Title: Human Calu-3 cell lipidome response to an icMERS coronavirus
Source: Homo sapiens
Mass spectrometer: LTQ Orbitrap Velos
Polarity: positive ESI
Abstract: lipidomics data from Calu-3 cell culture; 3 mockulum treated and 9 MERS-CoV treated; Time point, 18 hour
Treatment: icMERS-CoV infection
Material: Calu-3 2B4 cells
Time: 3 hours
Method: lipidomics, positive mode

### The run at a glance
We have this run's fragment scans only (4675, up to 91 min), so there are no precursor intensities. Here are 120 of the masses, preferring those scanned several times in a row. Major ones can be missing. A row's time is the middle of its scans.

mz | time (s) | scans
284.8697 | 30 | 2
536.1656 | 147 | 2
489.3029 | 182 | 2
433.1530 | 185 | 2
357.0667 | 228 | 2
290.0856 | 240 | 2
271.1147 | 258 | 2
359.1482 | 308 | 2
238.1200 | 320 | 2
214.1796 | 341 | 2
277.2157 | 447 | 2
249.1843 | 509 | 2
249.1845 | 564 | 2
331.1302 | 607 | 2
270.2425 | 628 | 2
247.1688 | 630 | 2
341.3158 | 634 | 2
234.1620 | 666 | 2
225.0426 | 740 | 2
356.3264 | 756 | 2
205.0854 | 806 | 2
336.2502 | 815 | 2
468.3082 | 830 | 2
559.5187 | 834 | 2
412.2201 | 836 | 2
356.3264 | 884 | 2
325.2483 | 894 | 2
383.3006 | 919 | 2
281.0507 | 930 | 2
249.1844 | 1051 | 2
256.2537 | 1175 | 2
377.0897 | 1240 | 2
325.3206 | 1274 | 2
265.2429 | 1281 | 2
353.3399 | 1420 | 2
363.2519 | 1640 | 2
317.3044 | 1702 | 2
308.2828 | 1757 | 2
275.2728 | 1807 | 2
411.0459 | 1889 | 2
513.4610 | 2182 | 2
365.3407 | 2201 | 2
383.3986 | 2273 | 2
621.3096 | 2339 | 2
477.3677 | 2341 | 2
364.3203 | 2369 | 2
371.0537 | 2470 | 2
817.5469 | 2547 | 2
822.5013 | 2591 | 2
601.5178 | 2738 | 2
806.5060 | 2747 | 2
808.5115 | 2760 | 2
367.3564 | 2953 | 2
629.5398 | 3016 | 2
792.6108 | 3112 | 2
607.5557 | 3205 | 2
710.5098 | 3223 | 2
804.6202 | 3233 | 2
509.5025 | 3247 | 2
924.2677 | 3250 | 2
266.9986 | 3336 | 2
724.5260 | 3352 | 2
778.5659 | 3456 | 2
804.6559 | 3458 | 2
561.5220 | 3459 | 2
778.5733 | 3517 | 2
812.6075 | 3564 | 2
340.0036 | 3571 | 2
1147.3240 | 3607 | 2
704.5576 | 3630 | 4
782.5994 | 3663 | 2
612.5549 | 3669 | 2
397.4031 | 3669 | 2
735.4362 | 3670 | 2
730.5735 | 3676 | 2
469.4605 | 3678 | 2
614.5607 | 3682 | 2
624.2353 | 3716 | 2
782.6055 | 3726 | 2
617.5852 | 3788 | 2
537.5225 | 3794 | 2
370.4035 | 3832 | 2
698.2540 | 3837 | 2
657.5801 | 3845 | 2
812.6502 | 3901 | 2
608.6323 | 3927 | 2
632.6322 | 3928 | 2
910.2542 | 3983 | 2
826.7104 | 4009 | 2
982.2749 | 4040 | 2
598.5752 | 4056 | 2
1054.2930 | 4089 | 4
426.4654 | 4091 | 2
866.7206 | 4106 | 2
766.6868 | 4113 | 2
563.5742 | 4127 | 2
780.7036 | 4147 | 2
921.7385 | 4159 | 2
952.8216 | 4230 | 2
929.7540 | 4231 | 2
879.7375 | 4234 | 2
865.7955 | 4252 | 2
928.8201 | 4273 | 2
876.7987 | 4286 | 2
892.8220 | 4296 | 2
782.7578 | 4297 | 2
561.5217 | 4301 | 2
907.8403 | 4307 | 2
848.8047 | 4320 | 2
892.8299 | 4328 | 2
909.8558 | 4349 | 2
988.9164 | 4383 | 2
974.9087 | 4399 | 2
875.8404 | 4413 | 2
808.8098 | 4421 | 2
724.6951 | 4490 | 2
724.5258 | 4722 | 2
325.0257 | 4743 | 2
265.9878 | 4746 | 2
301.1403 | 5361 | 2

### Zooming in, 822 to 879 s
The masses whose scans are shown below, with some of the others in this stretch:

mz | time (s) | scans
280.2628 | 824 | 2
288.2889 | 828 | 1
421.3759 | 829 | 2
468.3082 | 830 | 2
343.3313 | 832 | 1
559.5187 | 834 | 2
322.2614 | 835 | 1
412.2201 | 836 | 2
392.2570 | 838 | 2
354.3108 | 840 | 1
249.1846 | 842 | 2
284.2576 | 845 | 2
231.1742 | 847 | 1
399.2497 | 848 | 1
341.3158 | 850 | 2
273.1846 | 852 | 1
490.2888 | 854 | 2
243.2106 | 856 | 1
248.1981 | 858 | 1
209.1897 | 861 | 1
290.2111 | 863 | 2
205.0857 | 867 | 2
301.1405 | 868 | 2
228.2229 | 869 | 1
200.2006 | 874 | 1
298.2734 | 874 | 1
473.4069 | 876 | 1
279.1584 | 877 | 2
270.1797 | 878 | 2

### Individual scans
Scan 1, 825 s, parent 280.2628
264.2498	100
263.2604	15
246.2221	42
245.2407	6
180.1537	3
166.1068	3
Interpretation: Tentative composition C18H34NO+. Much of the strong signal is not assigned to this ion.

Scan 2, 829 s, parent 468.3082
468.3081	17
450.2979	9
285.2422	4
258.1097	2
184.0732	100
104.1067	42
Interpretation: LPC 14:0, C22H46NO7P, [M+H]+; lysophosphatidylcholine by its class-specific fragments.
Peak assignments:
- 104.1067: C5H14NO+
- 184.0732: C5H15NO4P+
- 285.2422: C17H33O3+
- 450.2979: C22H45NO6P+ (H2O lost)
- 468.3081: C22H47NO7P+ (precursor)

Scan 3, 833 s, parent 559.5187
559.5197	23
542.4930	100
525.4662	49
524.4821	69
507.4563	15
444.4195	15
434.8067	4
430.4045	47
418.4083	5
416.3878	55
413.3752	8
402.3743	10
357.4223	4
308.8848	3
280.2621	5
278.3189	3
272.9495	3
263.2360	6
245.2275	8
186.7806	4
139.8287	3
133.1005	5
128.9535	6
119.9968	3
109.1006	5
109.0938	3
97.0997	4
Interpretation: Tentative composition C36H67N2O2+. Confidence 0.81.
Peak assignments:
- 109.1006: C8H13+
- 133.1005: C10H13+
- 263.2360: C18H31O+
- 280.2621: C18H34NO+
- 402.3743: C27H48NO+
- 416.3878: C28H50NO+
- 430.4045: C29H52NO+
- 444.4195: C30H54NO+
- 524.4821: C36H62NO+ (H2O + NH3 lost)
- 542.4930: C36H64NO2+ (NH3 lost)
- 559.5197: C36H67N2O2+ (precursor)

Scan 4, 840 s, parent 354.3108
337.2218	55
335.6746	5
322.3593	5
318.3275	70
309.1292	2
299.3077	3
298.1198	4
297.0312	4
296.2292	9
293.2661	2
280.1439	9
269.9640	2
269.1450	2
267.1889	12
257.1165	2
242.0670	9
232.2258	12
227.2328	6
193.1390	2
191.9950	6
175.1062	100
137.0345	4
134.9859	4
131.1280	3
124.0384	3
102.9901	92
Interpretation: Likely siloxane background ion. A better scan would help confirm this. Confidence 0.93.

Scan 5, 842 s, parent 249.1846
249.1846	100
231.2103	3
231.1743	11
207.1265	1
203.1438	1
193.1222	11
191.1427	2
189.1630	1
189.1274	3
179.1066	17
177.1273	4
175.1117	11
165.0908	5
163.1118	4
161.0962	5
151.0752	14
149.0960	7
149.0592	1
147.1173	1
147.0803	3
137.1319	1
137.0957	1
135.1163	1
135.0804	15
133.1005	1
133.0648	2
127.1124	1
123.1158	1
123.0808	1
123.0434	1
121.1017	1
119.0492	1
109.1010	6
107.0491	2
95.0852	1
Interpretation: Ion C16H25O2+, likely [M+H]+ of C16H24O2; structure open. Confidence 0.96.
Peak assignments:
- 95.0852: C7H11+
- 107.0491: C7H7O+
- 109.1010: C8H13+
- 121.1017: C9H13+
- 123.0808: C8H11O+
- 123.1158: C9H15+
- 133.0648: C9H9O+
- 133.1005: C10H13+
- 135.0804: C9H11O+
- 135.1163: C10H15+
- 147.0803: C10H11O+
- 149.0592: C9H9O2+
- 149.0960: C10H13O+
- 151.0752: C9H11O2+ (C7H14 lost)
- 161.0962: C11H13O+ (C5H12O lost)
- 163.1118: C11H15O+ (C5H10O lost)
- 165.0908: C10H13O2+ (C6H12 lost)
- 175.1117: C12H15O+ (C4H10O lost)
- 177.1273: C12H17O+ (C4H8O lost)
- 179.1066: C11H15O2+ (C5H10 lost)
- 189.1274: C13H17O+ (C3H8O lost)
- 191.1427: C13H19O+ (C3H6O lost)
- 193.1222: C12H17O2+ (C4H8 lost)
- 203.1438: C14H19O+ (C2H6O lost)
- 231.1743: C16H23O+ (H2O lost)
- 249.1846: C16H25O2+ (precursor)

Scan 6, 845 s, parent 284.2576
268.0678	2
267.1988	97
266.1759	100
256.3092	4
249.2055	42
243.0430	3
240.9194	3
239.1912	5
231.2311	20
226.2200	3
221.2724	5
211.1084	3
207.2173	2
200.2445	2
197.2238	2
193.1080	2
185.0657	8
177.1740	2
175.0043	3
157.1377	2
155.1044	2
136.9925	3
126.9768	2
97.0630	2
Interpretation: Tentative composition C17H34NO2+. Much of the strong signal is not assigned to this ion.

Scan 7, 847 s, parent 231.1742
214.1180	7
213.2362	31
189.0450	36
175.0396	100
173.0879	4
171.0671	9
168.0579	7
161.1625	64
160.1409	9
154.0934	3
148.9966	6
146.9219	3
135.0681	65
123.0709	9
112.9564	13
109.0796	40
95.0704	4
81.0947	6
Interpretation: Composition C16H23O+; not identified further. A better scan would help confirm this. Much of the strong signal is not assigned to this ion.

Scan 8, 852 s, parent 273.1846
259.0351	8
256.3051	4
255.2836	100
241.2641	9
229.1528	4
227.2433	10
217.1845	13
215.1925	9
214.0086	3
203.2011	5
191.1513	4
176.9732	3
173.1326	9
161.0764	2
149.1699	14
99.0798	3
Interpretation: Tentative composition C18H25O2+. Another ion of the same compound would help confirm this. Much of the strong signal is not assigned to this ion.

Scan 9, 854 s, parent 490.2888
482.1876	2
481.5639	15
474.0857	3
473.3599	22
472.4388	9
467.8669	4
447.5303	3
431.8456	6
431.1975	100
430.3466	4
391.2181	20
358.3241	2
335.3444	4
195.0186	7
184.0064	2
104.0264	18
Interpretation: Composition C22H46NNaO7P+; not identified further. A better scan would help confirm this. Much of the strong signal is not assigned to this ion.

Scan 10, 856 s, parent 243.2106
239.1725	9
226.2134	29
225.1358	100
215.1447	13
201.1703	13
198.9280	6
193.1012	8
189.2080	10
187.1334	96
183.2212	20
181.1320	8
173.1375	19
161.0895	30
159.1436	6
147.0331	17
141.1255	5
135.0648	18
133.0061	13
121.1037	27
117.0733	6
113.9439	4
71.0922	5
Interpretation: Composition C18H27+; not identified further. A better scan would help confirm this. Much of the strong signal is not assigned to this ion.

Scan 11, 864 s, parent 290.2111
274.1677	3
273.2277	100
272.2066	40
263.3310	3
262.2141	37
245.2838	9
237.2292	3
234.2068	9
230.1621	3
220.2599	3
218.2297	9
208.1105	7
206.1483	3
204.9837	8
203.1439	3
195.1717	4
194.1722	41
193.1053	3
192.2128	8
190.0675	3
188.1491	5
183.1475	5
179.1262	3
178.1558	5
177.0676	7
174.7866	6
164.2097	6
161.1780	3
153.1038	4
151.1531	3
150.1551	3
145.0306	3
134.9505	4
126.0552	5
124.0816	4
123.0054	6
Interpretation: Composition C18H28NO2+; not identified further. A better scan would help confirm this. Much of the strong signal is not assigned to this ion.

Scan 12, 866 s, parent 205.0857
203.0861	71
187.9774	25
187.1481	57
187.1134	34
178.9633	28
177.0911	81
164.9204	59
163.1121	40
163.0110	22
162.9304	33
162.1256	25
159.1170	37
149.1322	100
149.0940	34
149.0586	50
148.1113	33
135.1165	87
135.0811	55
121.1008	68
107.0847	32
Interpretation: Composition C12H13O3+; not identified further. A better scan would help confirm this.

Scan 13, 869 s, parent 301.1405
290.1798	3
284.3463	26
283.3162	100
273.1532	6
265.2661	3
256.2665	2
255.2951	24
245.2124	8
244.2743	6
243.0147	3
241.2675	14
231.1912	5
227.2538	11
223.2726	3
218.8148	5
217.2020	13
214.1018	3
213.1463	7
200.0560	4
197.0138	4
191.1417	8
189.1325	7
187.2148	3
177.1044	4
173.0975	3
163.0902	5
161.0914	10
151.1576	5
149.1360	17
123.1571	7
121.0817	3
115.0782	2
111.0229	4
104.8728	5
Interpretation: Tentative composition C16H22NaO4+. Much of the strong signal is not assigned to this ion.

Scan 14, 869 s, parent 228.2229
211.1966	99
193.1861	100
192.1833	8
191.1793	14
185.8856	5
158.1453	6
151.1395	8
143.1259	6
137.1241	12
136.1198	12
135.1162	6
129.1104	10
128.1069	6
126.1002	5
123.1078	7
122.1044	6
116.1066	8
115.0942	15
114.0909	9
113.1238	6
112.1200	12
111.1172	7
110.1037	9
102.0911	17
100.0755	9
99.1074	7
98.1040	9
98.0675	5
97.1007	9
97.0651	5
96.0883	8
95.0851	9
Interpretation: Losses from the precursor: NH3 to 211.1966, H2O + NH3 to 193.1861.

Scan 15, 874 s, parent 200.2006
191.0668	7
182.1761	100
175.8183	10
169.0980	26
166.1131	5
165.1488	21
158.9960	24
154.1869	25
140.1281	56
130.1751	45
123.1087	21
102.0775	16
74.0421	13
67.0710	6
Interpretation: Tentative composition C12H26NO+. Much of the strong signal is not assigned to this ion.

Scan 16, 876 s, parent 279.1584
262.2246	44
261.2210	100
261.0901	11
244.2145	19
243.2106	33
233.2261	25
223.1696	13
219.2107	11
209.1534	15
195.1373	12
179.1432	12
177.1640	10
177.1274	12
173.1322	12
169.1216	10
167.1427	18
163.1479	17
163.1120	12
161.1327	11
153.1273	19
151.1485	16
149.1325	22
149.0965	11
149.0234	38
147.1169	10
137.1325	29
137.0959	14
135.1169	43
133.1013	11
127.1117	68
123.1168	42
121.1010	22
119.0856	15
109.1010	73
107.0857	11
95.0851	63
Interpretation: Ion C16H23O4+, likely [M+H]+ of C16H22O4; structure open. Confidence 0.97.
Candidates for C16H22O4 [M+H]+, with the chance of each:
- Dibutyl phthalate, CCCCOC(=O)c1ccccc1C(=O)OCCCC (8%)
- Diisobutyl phthalate, CC(C)COC(=O)c1ccccc1C(=O)OCC(C)C (4%)
- other (88%)
Peak assignments:
- 95.0851: C7H11+
- 107.0857: C8H11+
- 109.1010: C8H13+
- 119.0856: C9H11+
- 121.1010: C9H13+
- 123.1168: C9H15+
- 127.1117: C8H15O+
- 133.1013: C10H13+
- 135.1169: C10H15+
- 137.0959: C9H13O+
- 137.1325: C10H17+
- 147.1169: C11H15+
- 149.0234: C8H5O3+
- 149.0965: C10H13O+
- 149.1325: C11H17+
- 151.1485: C11H19+
- 153.1273: C10H17O+
- 161.1327: C12H17+
- 163.1120: C11H15O+
- 163.1479: C12H19+
- 167.1427: C11H19O+
- 169.1216: C10H17O2+
- 173.1322: C13H17+
- 177.1274: C12H17O+
- 177.1640: C13H21+
- 179.1432: C12H19O+
- 195.1373: C12H19O2+ (C4H4O2 lost)
- 209.1534: C13H21O2+ (C3H2O2 lost)
- 223.1696: C14H23O2+ (C2O2 lost)

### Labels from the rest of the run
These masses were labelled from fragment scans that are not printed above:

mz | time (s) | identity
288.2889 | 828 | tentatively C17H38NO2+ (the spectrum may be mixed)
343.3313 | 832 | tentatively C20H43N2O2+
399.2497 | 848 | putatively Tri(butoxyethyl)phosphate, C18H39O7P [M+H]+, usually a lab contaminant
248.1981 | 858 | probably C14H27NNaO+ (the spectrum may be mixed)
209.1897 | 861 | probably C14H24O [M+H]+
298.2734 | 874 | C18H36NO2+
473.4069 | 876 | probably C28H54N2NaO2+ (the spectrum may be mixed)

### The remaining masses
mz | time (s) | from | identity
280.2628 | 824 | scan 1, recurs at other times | tentatively C18H34NO+ (the spectrum may be mixed) (perhaps background, or a peak's tail)
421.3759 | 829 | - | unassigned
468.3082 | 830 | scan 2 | LPC 14:0, C22H46NO7P [M+H]+
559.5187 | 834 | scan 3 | tentatively C36H67N2O2+
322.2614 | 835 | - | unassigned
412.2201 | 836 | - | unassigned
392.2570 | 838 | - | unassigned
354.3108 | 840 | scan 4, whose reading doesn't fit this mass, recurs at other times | unassigned (perhaps background, or a peak's tail)
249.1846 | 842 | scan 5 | probably C16H24O2 [M+H]+
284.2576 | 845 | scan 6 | tentatively C17H34NO2+ (the spectrum may be mixed)
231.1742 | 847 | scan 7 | probably C16H23O+ (the spectrum may be mixed)
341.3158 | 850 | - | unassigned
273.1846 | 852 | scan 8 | tentatively C18H25O2+ (the spectrum may be mixed)
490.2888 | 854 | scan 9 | probably C22H46NNaO7P+ (the spectrum may be mixed)
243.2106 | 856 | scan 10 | probably C18H27+ (the spectrum may be mixed)
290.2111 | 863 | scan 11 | probably C18H28NO2+ (the spectrum may be mixed)
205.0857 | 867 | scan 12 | probably C12H13O3+
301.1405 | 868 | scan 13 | tentatively C16H22NaO4+ (the spectrum may be mixed)
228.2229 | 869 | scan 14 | unassigned
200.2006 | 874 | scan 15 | tentatively C12H26NO+ (the spectrum may be mixed)
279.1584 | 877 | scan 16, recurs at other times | probably C16H22O4 [M+H]+ (perhaps background, or a peak's tail)
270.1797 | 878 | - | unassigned